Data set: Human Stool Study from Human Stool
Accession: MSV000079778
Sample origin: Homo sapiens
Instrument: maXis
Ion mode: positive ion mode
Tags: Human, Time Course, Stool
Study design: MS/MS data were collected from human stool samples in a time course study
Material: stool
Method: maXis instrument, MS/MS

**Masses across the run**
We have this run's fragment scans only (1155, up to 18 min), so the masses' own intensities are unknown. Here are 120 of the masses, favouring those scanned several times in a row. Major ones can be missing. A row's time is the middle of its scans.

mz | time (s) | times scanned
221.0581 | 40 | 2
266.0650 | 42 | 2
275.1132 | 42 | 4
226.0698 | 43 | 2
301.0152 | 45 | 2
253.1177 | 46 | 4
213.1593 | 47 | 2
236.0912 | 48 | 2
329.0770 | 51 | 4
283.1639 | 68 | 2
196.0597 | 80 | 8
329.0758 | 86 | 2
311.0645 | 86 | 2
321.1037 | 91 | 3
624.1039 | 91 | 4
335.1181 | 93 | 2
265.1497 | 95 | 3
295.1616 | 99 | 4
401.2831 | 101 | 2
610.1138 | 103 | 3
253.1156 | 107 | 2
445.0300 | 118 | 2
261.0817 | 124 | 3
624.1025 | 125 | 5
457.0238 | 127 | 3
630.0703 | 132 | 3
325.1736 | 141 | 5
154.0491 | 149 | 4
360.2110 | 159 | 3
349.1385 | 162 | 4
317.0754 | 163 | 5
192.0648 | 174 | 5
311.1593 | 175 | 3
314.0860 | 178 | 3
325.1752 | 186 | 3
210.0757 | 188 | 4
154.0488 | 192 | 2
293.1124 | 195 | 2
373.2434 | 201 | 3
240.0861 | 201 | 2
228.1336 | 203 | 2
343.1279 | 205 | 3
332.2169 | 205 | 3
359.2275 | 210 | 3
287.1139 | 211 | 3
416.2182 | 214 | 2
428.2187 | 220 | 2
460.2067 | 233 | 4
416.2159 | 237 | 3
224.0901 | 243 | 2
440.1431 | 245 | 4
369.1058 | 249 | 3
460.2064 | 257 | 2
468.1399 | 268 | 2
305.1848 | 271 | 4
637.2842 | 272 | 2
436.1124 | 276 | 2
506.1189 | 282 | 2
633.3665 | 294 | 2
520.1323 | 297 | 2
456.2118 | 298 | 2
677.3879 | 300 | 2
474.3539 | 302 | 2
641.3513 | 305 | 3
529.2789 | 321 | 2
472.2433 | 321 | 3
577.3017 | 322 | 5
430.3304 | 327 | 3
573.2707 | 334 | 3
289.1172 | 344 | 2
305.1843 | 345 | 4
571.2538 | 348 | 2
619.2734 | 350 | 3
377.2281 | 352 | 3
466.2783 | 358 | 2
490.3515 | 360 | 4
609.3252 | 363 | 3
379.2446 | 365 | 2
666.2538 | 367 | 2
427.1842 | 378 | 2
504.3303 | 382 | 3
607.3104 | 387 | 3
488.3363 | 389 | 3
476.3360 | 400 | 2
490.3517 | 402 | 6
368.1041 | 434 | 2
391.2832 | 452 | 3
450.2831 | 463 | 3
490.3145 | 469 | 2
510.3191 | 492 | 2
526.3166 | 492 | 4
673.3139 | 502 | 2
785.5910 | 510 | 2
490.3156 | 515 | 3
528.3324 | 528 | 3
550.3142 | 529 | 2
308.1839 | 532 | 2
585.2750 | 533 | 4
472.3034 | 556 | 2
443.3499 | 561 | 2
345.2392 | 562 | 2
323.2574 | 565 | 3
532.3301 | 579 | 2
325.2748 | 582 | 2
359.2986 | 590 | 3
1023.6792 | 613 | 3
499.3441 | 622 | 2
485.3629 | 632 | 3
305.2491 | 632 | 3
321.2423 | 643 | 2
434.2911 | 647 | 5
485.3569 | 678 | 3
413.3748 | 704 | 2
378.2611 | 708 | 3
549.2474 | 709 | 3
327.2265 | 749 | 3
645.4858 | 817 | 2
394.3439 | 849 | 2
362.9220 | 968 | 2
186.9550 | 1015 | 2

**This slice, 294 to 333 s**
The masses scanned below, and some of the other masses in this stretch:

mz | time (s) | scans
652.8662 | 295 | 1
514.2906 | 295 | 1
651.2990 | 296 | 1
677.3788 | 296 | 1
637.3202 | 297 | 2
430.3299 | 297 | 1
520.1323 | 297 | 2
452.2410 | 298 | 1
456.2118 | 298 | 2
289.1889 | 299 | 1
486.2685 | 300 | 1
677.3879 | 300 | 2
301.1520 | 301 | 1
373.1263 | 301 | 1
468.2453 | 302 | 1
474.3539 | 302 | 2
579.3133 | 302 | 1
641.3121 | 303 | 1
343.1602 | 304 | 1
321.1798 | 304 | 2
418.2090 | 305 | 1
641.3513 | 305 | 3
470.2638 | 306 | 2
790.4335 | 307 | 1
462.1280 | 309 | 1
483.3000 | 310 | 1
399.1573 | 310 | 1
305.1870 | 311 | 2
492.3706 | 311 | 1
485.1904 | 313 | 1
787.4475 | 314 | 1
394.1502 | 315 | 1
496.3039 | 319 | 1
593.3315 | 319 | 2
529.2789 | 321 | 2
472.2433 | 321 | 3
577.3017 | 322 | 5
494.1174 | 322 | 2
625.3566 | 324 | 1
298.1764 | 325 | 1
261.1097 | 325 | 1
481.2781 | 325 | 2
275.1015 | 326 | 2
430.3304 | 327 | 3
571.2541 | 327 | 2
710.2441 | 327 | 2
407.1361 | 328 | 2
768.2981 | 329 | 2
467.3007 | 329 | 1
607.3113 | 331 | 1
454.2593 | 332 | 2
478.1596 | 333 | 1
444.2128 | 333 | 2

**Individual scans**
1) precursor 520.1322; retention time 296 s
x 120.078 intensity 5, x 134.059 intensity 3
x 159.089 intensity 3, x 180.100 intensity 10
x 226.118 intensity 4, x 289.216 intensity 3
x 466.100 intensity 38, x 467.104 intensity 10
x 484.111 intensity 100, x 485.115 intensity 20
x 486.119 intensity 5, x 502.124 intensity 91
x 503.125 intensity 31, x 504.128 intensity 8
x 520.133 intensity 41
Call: Mass differences fit H2O to 502.124, 2 H2O to 484.111, 3 H2O to 466.100.

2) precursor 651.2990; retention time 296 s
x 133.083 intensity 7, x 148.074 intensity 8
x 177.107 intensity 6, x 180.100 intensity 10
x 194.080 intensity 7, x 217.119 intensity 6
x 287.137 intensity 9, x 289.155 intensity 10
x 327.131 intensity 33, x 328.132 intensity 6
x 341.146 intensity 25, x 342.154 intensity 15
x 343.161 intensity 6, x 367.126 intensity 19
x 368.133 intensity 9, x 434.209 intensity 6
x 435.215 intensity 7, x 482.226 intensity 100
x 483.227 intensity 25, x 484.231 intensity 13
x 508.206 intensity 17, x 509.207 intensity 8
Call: Likely formula C34H42N4O9 ([M+H]+, ion C34H43N4O9+).
Peak formulas, by exact mass:
  m/z 435.215 C27H31O5+
  m/z 434.209 C18H32N3O9+
  m/z 368.133 C17H22NO8+
  m/z 342.154 C16H24NO7+
  m/z 327.131 C18H19N2O4+
  m/z 287.137 C16H19N2O3+
  m/z 194.080 C10H12NO3+
  m/z 180.100 C10H14NO2+

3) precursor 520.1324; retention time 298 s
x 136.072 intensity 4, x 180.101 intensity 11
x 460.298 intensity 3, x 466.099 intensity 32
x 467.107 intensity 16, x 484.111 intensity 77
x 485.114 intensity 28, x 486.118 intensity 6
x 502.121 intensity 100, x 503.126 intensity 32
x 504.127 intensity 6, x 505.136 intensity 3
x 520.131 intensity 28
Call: Mass differences fit H2O to 502.121, 2 H2O to 484.111, 3 H2O to 466.099.

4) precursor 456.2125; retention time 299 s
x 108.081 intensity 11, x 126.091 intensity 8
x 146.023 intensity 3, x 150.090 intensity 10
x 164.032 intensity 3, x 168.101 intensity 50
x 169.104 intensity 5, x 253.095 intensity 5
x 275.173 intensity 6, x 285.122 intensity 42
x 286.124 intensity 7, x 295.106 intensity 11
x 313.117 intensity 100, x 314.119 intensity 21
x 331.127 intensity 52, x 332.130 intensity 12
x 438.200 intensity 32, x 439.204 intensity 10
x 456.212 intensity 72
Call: Likely formula C24H29N3O6 ([M+H]+, ion C24H30N3O6+).
Peak formulas, by exact mass:
  m/z 456.212 C24H30N3O6+ (precursor)
  m/z 438.200 C24H28N3O5+ loss of H2O
  m/z 331.127 C17H19N2O5+ loss of C7H11NO
  m/z 313.117 C17H17N2O4+ loss of C7H13NO2
  m/z 295.106 C17H15N2O3+ loss of C7H15NO3
  m/z 285.122 C16H17N2O3+ loss of C8H13NO3
  m/z 275.173 C16H23N2O2+ loss of C8H7NO4
  m/z 253.095 C15H13N2O2+
  m/z 168.101 C9H14NO2+
  m/z 150.090 C9H12NO+
  m/z 126.091 C7H12NO+
  m/z 108.081 C7H10N+

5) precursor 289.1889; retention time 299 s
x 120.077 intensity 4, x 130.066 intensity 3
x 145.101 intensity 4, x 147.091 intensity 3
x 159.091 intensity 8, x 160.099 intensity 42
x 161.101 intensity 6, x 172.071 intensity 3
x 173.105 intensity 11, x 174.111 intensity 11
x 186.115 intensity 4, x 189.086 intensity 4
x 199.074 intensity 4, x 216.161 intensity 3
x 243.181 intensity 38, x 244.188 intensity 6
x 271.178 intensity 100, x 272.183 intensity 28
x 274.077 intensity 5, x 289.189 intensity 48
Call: Likely formula C17H24N2O2 ([M+H]+, ion C17H25N2O2+).
Peak formulas, by exact mass:
  m/z 289.189 C17H25N2O2+ (precursor)
  m/z 271.178 C17H23N2O+ loss of H2O
  m/z 159.091 C10H11N2+ loss of C7H14O2

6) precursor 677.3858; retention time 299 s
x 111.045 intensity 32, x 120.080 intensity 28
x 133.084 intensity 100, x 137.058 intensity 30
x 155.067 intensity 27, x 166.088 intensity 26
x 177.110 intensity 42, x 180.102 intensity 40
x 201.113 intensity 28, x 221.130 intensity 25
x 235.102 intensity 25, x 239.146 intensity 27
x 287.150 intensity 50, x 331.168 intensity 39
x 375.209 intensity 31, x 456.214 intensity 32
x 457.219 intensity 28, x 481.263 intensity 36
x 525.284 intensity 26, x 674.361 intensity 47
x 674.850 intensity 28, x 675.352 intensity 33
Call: Fragments with one fitting formula: 120.080 C8H10N+, 111.045 C6H7O2+. Often a marker: 120.080 (phenylalanine immonium); isomers are possible.

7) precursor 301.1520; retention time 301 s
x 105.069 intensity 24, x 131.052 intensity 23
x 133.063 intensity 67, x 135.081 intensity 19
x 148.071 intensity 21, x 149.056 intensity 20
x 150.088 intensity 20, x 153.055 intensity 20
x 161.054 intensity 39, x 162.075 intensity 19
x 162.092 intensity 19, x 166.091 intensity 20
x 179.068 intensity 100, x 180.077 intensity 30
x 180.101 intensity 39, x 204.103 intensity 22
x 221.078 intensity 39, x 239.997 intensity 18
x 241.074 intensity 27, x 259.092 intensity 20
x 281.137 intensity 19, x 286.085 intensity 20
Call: Fragments with one fitting formula: 105.069 C8H9+.

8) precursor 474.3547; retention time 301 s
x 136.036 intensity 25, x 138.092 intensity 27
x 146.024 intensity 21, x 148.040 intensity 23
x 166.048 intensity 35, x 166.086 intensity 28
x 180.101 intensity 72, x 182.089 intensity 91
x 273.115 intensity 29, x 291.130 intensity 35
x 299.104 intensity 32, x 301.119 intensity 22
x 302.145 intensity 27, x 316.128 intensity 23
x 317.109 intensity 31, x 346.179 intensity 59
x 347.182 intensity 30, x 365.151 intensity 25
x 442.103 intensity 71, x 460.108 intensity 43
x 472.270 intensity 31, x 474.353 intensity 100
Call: Tentative composition C29H48NO4+. This ion alone may not settle the call. Much of the strong signal is not assigned to this ion.

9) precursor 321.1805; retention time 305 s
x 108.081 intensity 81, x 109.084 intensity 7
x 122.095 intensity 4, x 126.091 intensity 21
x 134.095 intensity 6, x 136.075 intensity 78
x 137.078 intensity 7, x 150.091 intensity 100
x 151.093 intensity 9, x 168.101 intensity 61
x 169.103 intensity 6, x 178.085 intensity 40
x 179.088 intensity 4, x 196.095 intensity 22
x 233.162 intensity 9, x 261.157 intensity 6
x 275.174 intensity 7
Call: Likely formula C17H24N2O4 ([M+H]+, ion C17H25N2O4+).
Peak formulas, by exact mass:
  m/z 275.174 C16H23N2O2+ loss of CH2O2
  m/z 261.157 C15H21N2O2+ loss of C2H4O2
  m/z 233.162 C14H21N2O+ loss of C3H4O3
  m/z 196.095 C10H14NO3+ loss of C7H11NO
  m/z 178.085 C10H12NO2+ loss of C7H13NO2
  m/z 168.101 C9H14NO2+ loss of C8H11NO2
  m/z 150.091 C9H12NO+ loss of C8H13NO3
  m/z 136.075 C8H10NO+ loss of C9H15NO3
  m/z 134.095 C9H12N+ loss of C8H13NO4
  m/z 126.091 C7H12NO+ loss of C10H13NO3
  m/z 122.095 C8H12N+ loss of C9H13NO4
  m/z 108.081 C7H10N+

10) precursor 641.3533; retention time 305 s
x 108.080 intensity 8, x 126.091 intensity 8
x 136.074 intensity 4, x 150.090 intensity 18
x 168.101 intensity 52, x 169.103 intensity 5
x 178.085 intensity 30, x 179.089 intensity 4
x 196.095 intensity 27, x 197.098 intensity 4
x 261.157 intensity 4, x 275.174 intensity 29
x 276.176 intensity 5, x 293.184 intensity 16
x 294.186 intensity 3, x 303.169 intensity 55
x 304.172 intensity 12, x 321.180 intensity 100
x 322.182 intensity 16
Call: Comes out with scan 9, and the two masses fit one molecule, C17H24N2O4, as [M+H]+ there and [2M+H]+ here. So this ion is probably C34H49N4O8+.
Peak formulas, by exact mass:
  m/z 321.180 C17H25N2O4+
  m/z 303.169 C17H23N2O3+
  m/z 293.184 C16H25N2O3+
  m/z 275.174 C16H23N2O2+
  m/z 196.095 C10H14NO3+
  m/z 178.085 C10H12NO2+
  m/z 168.101 C9H14NO2+
  m/z 150.090 C9H12NO+
  m/z 126.091 C7H12NO+
  m/z 108.080 C7H10N+

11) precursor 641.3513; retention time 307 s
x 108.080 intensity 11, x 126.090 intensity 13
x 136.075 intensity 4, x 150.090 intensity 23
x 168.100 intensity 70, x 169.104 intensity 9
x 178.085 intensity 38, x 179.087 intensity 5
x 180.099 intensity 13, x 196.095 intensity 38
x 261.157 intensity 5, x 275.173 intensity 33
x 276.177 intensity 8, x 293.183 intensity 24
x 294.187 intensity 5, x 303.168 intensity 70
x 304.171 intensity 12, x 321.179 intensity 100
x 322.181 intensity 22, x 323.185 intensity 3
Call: Appears at about the same time as scan 9, and together they fit one molecule, C17H24N2O4, as [M+H]+ there and [2M+H]+ here. So this ion is probably C34H49N4O8+.
Peak formulas, by exact mass:
  m/z 321.179 C17H25N2O4+
  m/z 303.168 C17H23N2O3+
  m/z 293.183 C16H25N2O3+
  m/z 275.173 C16H23N2O2+
  m/z 261.157 C15H21N2O2+
  m/z 196.095 C10H14NO3+
  m/z 178.085 C10H12NO2+
  m/z 168.100 C9H14NO2+
  m/z 150.090 C9H12NO+
  m/z 136.075 C8H10NO+
  m/z 126.090 C7H12NO+
  m/z 108.080 C7H10N+

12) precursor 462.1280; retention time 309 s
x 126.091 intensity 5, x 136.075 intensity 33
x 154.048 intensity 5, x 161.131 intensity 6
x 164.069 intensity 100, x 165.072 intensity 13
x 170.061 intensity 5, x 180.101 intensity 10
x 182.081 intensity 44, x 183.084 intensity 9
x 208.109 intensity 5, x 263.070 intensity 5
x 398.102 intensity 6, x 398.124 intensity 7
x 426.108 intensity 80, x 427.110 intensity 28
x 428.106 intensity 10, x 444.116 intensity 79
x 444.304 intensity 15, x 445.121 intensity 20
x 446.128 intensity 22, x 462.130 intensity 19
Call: Formula C17H16FN9O6 ([M+H]+), rings plus double bonds: 14. No structure assigned.
Peak formulas, by exact mass:
  m/z 462.130 C17H17FN9O6+ (precursor)
  m/z 444.116 C17H15FN9O5+ loss of H2O
  m/z 428.106 C16H14N9O6+ loss of CH3F
  m/z 426.108 C17H13FN9O4+ loss of 2 H2O
  m/z 170.061 C8H9FNO2+
  m/z 154.048 C7H8NO3+
  m/z 126.091 C7H12NO+

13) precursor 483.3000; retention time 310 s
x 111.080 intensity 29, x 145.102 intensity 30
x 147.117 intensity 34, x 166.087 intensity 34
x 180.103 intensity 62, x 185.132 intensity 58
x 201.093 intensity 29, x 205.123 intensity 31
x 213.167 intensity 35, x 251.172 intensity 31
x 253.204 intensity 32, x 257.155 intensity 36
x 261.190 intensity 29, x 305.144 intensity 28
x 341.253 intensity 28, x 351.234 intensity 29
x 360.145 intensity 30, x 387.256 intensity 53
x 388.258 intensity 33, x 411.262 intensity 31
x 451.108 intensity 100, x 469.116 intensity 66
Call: Fragments with one fitting formula: 147.117 C11H15+.

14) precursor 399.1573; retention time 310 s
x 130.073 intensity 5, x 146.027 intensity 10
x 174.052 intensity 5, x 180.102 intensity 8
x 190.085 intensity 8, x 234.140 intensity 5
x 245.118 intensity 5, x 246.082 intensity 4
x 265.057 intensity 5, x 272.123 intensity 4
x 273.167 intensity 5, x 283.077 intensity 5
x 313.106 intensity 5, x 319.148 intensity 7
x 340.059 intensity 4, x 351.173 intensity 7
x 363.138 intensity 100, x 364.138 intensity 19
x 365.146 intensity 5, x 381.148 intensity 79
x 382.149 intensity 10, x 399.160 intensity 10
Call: Mass differences fit H2O to 381.148, 2 H2O to 363.138. Ranked ion formulas (unconfirmed): C18H27N2O6S+ 0.22.

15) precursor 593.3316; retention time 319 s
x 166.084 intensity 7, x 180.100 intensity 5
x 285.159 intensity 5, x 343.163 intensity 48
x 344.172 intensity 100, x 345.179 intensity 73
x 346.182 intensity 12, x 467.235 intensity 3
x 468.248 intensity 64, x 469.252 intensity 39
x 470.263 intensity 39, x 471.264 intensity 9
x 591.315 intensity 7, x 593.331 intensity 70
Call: Likely formula C33H44N4O6 ([M+H]+, ion C33H45N4O6+). Likely class: Tetrapyrroles and derivatives.
Peak formulas, by exact mass:
  m/z 593.331 C33H45N4O6+ (precursor)
  m/z 469.252 C28H37O6+ loss of C5H8N4
  m/z 345.179 C19H25N2O4+
  m/z 343.163 C19H23N2O4+
  m/z 285.159 C17H21N2O2+
  m/z 180.100 C10H14NO2+
Ranked candidates for C33H44N4O6 [M+H]+:
  0.12 CCC1=C(C)C(=O)NC1CC1=NC(=Cc2[nH]c(CC3NC(=O)C(CC)C3C)c(C)c2CCC(=O)O)C(CCC(=O)O)=C1C (in silico)
  0.04 CCC=C(C)C(Cc1[nH]c(C=C2N=C(CC3NC(=O)C(C)=C3CC)C(C)=C2CCC(=O)O)c(CCC(=O)O)c1C)NC=O
  0.84 something else

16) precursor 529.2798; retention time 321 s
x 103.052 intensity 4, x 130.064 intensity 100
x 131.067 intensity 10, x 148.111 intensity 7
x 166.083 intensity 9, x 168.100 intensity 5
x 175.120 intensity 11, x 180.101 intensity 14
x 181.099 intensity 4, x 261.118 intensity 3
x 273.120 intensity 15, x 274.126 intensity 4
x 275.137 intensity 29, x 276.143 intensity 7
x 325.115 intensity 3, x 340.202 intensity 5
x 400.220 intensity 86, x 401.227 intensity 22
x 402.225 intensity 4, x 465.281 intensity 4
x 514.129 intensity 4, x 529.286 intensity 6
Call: Fragments with one fitting formula: 148.111 C10H14N+, 130.064 C9H8N+. Often a marker: 130.064 (indole methylene); isomers are possible.

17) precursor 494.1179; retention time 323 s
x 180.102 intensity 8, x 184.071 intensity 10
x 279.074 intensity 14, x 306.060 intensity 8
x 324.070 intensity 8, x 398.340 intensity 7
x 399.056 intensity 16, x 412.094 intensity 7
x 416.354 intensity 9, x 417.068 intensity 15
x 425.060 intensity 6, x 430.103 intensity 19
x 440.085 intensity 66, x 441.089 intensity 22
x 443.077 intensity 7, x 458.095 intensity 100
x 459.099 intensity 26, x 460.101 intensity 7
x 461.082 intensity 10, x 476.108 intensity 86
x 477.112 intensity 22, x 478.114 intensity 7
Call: Mass differences fit H2O to 476.108, 2 H2O to 458.095, 3 H2O to 440.085, CH2O2 + H2O to 430.103. Ranked ion formulas (unconfirmed): C24H20N3O9+ 0.26.

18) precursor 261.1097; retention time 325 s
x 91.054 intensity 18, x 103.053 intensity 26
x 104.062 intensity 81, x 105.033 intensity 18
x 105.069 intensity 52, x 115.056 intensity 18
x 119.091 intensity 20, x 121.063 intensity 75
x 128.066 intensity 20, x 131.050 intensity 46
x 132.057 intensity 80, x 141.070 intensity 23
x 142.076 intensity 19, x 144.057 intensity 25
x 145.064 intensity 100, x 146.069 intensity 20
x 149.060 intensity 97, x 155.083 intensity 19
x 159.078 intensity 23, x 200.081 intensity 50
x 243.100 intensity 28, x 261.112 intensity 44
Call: The ion is C15H17O4+.
Peak formulas, by exact mass:
  m/z 261.112 C15H17O4+ (precursor)
  m/z 243.100 C15H15O3+ loss of H2O
  m/z 159.078 C11H11O+ loss of C4H6O3
  m/z 149.060 C9H9O2+ loss of C6H8O2
  m/z 145.064 C10H9O+ loss of C5H8O3
  m/z 141.070 C11H9+ loss of C4H8O4
  m/z 121.063 C8H9O+ loss of C7H8O3
  m/z 105.069 C8H9+ loss of C7H8O4
  m/z 105.033 C7H5O+ loss of C8H12O3
  m/z 103.053 C8H7+ loss of C7H10O4
  m/z 91.054 C7H7+ loss of C8H10O4

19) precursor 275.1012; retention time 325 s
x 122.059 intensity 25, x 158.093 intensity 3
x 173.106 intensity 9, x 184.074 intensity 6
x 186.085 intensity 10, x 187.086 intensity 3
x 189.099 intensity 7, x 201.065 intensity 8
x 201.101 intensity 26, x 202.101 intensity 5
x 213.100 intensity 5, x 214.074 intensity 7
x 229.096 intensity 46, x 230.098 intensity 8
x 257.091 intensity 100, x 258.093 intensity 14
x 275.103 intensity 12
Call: Likely formula C14H14N2O4 ([M+H]+, ion C14H15N2O4+). Likely class: Pyridines and derivatives.
Peak formulas, by exact mass:
  m/z 275.103 C14H15N2O4+ (precursor)
  m/z 257.091 C14H13N2O3+ loss of H2O
  m/z 229.096 C13H13N2O2+ loss of CH2O2
  m/z 213.100 C13H13N2O+ loss of CH2O3
  m/z 201.101 C12H13N2O+ loss of C2H2O3
  m/z 201.065 C11H9N2O2+ loss of C3H6O2
  m/z 173.106 C11H13N2+ loss of C3H2O4
  m/z 122.059 C7H8NO+ loss of C7H7NO3

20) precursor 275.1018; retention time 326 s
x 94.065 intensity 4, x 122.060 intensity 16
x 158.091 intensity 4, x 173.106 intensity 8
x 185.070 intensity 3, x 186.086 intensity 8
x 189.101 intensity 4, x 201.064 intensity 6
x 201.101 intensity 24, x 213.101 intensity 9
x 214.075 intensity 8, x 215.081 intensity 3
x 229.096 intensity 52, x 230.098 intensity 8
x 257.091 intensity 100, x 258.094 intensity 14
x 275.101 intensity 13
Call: Likely formula C14H14N2O4 ([M+H]+, ion C14H15N2O4+). Likely class: Pyridines and derivatives.
Peak formulas, by exact mass:
  m/z 275.101 C14H15N2O4+ (precursor)
  m/z 257.091 C14H13N2O3+ loss of H2O
  m/z 229.096 C13H13N2O2+ loss of CH2O2
  m/z 213.101 C13H13N2O+ loss of CH2O3
  m/z 201.101 C12H13N2O+ loss of C2H2O3
  m/z 201.064 C11H9N2O2+ loss of C3H6O2
  m/z 189.101 C11H13N2O+ loss of C3H2O3
  m/z 173.106 C11H13N2+ loss of C3H2O4
  m/z 122.060 C7H8NO+ loss of C7H7NO3
  m/z 94.065 C6H8N+ loss of C8H7NO4

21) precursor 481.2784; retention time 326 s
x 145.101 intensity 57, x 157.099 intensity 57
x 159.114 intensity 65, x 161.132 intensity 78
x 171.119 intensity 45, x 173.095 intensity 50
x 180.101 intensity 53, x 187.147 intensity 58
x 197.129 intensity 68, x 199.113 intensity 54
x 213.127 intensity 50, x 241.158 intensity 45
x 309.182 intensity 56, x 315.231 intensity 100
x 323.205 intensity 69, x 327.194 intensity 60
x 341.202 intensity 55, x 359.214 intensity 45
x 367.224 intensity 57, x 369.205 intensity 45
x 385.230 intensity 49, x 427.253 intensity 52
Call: Tentative composition C26H41O8+. This scan alone may not settle the call.

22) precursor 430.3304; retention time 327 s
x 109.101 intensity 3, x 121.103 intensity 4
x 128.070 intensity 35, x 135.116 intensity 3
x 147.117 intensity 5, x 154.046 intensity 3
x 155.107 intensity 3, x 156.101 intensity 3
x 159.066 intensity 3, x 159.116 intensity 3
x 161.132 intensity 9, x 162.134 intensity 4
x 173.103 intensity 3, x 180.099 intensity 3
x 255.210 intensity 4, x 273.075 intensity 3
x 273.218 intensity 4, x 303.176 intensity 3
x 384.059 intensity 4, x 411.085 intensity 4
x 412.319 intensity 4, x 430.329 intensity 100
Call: Tentative composition C27H44NO3+.
Peak formulas, by exact mass:
  m/z 430.329 C27H44NO3+ (precursor)
  m/z 412.319 C27H42NO2+ loss of H2O
  m/z 273.218 C19H29O+ loss of C8H15NO2
  m/z 255.210 C19H27+ loss of C8H17NO3
  m/z 180.099 C10H14NO2+
  m/z 161.132 C12H17+
  m/z 159.116 C12H15+
  m/z 156.101 C8H14NO2+
  m/z 147.117 C11H15+
  m/z 135.116 C10H15+
  m/z 128.070 C6H10NO2+
  m/z 109.101 C8H13+

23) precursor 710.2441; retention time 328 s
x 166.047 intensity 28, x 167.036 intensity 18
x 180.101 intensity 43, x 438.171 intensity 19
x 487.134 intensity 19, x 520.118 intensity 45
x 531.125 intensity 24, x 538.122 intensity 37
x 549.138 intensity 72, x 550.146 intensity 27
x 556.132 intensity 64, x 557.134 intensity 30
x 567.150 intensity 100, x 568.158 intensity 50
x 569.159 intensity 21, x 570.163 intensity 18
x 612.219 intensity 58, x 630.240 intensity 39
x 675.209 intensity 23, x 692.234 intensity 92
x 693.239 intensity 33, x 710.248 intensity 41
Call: Mass differences fit H2O to 692.234, H2O + NH3 to 675.209. Ranked ion formulas (unconfirmed): C42H36N3O8+ 0.17.

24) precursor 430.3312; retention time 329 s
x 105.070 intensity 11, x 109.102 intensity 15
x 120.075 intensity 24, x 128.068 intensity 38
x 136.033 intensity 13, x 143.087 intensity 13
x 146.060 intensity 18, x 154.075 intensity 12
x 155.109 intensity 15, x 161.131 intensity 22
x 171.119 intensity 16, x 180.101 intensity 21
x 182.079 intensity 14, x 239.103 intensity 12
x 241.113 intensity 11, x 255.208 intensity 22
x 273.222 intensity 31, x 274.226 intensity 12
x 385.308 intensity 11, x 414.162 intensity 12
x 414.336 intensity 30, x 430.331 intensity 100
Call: Tentative composition C27H44NO3+.

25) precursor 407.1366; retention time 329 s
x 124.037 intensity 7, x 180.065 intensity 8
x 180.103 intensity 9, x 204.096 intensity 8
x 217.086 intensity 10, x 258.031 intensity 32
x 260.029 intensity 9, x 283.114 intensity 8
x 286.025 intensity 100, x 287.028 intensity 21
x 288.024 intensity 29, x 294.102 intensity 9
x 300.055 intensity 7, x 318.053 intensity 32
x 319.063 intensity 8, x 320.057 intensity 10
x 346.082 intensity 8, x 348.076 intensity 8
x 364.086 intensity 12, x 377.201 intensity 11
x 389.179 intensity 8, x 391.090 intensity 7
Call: Tentative composition C20H24ClN2O5+. Much of the strong signal is not assigned to this ion.

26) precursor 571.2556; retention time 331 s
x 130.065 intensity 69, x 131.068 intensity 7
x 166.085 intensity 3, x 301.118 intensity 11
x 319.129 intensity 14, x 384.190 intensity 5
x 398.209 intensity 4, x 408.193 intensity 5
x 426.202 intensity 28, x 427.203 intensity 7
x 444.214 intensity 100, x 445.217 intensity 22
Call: Tentative composition C32H35N4O6+. This scan alone may not settle the call.
Peak formulas, by exact mass:
  m/z 384.190 C21H26N3O4+ loss of C11H9NO2
  m/z 130.065 C9H8N+

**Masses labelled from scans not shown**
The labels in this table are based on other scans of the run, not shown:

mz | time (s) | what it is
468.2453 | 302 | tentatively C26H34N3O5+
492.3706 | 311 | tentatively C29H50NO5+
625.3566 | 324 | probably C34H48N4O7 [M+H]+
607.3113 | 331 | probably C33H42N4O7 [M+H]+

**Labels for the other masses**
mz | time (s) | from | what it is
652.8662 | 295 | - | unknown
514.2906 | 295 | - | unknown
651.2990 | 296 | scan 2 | probably C34H42N4O9 [M+H]+
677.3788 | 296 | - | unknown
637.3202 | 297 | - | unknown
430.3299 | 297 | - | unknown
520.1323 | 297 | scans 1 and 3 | unknown
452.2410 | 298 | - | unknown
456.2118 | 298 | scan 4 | probably C24H29N3O6 [M+H]+
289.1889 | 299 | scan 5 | probably C17H24N2O2 [M+H]+
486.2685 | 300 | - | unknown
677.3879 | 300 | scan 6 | unknown
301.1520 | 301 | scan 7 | unknown
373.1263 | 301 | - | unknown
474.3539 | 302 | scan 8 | tentatively C29H48NO4+ (the spectrum may be mixed)
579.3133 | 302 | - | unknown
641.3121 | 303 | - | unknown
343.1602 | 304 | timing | probably [M+Na]+ of the molecule that gives 321.1798 (C17H24N2O4)
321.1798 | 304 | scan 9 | probably C17H24N2O4 [M+H]+
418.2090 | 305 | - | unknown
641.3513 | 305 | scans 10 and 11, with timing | probably [2M+H]+ of the molecule that gives 321.1798 (C17H24N2O4)
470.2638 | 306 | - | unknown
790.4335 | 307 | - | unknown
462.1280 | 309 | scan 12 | probably C17H16FN9O6 [M+H]+
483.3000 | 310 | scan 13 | unknown
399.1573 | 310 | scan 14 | unknown
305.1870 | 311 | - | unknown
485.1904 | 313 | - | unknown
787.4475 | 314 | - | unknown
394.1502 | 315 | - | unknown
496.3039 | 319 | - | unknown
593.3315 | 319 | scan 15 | probably C33H44N4O6 [M+H]+
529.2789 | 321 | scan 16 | unknown
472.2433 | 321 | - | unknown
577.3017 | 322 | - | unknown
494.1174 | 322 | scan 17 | unknown
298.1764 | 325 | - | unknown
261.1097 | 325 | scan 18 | C15H17O4+
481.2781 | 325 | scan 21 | tentatively C26H41O8+
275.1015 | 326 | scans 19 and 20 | probably C14H14N2O4 [M+H]+
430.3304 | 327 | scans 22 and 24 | tentatively C27H44NO3+
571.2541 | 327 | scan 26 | tentatively C32H35N4O6+
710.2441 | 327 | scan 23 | unknown
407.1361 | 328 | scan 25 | tentatively C20H24ClN2O5+ (the spectrum may be mixed)
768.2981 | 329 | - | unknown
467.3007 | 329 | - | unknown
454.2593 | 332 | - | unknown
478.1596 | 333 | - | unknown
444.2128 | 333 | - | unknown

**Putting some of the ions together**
- At 304 s, 3 masses probably come from one molecule, C17H24N2O4: 321.1798 [M+H]+, 343.1602 [M+Na]+ and 641.3513 [2M+H]+.